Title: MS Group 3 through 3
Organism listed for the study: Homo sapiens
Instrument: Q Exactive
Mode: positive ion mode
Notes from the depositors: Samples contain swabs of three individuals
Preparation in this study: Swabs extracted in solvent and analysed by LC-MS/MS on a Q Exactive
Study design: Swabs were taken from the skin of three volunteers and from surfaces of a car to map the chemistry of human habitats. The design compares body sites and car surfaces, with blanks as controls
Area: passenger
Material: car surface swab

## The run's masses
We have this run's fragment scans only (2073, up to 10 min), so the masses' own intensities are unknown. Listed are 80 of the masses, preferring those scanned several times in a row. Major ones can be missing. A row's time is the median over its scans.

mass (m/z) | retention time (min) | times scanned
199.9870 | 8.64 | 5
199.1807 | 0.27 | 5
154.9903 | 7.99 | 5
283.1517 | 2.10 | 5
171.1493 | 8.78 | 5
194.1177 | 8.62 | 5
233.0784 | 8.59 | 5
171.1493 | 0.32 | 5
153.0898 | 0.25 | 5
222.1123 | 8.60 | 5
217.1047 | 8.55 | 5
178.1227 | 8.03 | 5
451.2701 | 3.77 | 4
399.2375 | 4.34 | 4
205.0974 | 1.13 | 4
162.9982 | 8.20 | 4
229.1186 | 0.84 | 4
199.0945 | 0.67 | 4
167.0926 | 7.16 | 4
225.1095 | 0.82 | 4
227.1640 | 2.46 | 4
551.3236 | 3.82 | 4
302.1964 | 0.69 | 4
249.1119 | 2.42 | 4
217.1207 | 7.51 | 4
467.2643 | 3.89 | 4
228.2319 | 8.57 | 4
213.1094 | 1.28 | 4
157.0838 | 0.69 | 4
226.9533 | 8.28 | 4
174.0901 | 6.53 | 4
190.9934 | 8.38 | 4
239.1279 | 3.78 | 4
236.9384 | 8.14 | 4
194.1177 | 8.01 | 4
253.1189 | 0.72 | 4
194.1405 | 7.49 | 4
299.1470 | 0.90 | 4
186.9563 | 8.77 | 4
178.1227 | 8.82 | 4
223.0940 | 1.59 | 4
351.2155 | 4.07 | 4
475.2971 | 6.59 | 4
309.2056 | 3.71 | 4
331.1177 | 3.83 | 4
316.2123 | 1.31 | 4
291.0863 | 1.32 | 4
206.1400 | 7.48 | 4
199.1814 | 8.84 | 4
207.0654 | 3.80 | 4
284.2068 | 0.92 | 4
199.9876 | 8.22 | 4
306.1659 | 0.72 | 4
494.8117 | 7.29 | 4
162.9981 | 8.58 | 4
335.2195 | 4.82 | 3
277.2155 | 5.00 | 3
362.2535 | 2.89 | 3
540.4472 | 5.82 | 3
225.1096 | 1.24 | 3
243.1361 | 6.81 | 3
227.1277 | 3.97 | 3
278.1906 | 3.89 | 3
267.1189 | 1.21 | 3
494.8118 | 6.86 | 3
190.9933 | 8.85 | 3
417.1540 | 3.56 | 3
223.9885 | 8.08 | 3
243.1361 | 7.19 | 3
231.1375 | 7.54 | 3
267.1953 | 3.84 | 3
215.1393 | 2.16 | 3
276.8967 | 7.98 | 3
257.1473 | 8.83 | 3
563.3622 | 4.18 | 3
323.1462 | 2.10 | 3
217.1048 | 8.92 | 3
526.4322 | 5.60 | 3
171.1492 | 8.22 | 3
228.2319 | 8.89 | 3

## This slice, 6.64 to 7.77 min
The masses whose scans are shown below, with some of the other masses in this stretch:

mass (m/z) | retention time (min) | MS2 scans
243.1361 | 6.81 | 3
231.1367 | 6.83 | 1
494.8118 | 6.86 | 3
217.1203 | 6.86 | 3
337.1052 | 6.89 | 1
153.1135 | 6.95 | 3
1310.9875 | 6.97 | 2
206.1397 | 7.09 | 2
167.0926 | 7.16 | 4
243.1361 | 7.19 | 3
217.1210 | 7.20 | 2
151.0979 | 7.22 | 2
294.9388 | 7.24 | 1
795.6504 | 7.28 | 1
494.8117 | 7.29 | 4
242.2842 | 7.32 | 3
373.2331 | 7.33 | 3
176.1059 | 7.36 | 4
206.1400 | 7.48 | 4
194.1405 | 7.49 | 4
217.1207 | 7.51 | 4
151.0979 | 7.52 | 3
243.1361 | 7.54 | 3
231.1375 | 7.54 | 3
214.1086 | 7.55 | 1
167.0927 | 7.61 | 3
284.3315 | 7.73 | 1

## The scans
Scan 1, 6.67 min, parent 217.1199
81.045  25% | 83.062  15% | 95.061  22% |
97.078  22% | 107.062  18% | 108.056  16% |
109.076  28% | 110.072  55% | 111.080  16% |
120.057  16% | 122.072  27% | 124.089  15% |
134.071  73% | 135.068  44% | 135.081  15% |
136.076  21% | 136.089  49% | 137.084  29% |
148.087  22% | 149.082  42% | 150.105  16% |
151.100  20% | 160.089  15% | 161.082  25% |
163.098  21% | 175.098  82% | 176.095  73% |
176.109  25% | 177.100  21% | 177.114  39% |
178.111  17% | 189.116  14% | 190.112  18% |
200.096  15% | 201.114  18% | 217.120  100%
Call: Ion formula probably C10H13N6+. This spectrum alone may not be enough to confirm it.

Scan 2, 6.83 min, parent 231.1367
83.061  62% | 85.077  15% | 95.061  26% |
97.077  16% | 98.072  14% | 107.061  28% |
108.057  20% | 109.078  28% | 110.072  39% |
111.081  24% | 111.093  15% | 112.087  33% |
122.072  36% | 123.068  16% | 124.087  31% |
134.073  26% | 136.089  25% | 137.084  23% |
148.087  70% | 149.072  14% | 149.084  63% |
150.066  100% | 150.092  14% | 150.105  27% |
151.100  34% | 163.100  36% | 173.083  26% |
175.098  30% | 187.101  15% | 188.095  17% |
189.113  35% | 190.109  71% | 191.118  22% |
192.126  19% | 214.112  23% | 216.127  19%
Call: Mass differences fit NH3 to 214.112. Fragments with one fitting formula: 148.087 C8H10N3+, 124.087 C6H10N3+, 111.081 C7H11O+, 95.061 C5H7N2+, 83.061 C4H7N2+.

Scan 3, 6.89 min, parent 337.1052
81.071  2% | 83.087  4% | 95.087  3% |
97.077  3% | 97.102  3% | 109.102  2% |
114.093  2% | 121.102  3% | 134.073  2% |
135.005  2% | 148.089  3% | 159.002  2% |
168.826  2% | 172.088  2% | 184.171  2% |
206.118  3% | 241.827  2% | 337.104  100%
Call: Ion C18H18NaO5+, likely [M+Na]+ of C18H18O5; structure open. A better scan would help confirm this.
Annotated peaks: m/z 337.104 precursor; m/z 172.088 C12H12O+•; m/z 148.089 C10H12O+•; m/z 135.005 C5H4NaO3+; m/z 134.073 C9H10O+•; m/z 121.102 C9H13+; m/z 109.102 C8H13+; m/z 95.087 C7H11+; m/z 83.087 C6H11+

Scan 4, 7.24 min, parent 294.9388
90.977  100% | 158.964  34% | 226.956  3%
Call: Reads as salt cluster ion.

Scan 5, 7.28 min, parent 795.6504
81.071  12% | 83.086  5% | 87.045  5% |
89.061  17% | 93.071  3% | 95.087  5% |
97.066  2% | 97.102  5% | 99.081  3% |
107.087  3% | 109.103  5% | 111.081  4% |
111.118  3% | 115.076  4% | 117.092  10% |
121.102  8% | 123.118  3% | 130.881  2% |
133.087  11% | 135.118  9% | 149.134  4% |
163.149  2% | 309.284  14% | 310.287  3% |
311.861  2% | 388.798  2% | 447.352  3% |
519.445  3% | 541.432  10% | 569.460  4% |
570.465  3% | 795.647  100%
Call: Ion formula probably C51H87O6+.

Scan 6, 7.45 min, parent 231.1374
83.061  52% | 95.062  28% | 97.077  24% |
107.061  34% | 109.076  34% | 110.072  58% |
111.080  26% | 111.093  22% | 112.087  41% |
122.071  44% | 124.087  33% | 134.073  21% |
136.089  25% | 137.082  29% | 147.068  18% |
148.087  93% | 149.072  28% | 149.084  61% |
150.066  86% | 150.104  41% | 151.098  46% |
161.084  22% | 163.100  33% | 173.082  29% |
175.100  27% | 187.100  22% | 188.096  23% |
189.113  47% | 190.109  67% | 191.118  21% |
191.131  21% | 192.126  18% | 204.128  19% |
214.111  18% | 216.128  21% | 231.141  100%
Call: Mass differences fit NH3 to 214.111, HCN to 204.128. Fragments with one fitting formula: 124.087 C6H10N3+, 109.076 C6H9N2+, 83.061 C4H7N2+.

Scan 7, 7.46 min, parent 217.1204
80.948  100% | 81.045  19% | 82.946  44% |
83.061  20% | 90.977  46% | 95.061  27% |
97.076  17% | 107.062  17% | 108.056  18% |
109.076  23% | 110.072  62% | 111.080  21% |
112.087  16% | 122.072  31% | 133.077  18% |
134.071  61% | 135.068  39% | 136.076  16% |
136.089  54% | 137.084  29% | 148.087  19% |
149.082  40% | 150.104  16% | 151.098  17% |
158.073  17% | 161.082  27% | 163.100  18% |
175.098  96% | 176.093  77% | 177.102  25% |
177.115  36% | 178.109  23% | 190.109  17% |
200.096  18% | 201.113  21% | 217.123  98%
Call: Fragments with one fitting formula: 148.087 C8H10N3+, 134.071 C7H8N3+, 109.076 C6H9N2+, 97.076 C5H9N2+, 95.061 C5H7N2+, 83.061 C4H7N2+, 81.045 C4H5N2+.

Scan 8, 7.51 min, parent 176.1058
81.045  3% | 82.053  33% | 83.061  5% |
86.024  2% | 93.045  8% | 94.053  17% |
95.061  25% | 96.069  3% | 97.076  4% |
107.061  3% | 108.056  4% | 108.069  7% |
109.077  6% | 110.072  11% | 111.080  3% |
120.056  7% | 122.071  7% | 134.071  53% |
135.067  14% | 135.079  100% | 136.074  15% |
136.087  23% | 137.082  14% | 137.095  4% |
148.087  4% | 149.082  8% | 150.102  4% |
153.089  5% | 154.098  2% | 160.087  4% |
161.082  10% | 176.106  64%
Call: Fragments with one fitting formula: 137.082 C6H9N4+, 136.087 C7H10N3+, 134.071 C7H8N3+, 122.071 C6H8N3+, 120.056 C6H6N3+, 109.077 C6H9N2+.

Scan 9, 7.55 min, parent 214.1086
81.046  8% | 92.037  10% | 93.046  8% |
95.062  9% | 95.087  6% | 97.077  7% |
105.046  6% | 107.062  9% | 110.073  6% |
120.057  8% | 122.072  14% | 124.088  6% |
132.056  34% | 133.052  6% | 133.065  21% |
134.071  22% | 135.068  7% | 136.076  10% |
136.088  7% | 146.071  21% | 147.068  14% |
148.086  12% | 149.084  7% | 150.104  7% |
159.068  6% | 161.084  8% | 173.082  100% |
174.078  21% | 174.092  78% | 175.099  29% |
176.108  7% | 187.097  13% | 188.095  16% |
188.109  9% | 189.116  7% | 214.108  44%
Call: Ion formula probably C11H12N5+. This spectrum alone may not be enough to confirm it.
Annotated peaks: m/z 214.108 precursor; m/z 187.097 C10H11N4+ (HCN lost); m/z 174.078 C8H8N5+ (C3H4 lost); m/z 173.082 C9H9N4+ (C2H3N lost); m/z 148.086 C8H10N3+ (C3H2N2 lost); m/z 146.071 C8H8N3+ (C3H4N2 lost); m/z 134.071 C7H8N3+ (C4H4N2 lost); m/z 132.056 C7H6N3+ (C4H6N2 lost); m/z 122.072 C6H8N3+ (C5H4N2 lost); m/z 97.077 C5H9N2+; m/z 92.037 C5H4N2+•

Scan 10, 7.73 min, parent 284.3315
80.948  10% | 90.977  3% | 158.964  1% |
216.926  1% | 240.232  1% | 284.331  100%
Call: Reads as inorganic or metal-containing ion.

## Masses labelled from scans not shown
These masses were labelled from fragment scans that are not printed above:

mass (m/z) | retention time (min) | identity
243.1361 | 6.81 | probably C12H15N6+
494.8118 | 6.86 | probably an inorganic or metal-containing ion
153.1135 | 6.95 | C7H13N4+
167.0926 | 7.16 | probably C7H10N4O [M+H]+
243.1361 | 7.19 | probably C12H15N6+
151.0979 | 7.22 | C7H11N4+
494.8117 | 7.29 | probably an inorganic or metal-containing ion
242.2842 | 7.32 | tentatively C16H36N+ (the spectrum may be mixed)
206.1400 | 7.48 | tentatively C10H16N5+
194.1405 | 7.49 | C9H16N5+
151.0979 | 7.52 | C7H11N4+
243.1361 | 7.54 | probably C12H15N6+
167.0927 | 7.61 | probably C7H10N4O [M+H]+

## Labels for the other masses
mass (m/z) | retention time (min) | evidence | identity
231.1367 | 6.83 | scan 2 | unassigned
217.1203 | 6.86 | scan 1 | tentatively C10H13N6+
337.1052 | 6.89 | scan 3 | probably C18H18O5 [M+Na]+
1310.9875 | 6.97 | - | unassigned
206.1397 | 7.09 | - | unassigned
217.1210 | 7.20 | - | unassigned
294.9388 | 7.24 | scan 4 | probably a salt cluster ion
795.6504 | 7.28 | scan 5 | tentatively C51H87O6+
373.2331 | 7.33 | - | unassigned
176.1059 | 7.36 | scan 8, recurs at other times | unassigned (perhaps background, or a peak's tail)
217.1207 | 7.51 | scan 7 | unassigned
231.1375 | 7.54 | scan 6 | unassigned
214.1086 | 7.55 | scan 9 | tentatively C11H12N5+
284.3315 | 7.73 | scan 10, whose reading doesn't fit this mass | unassigned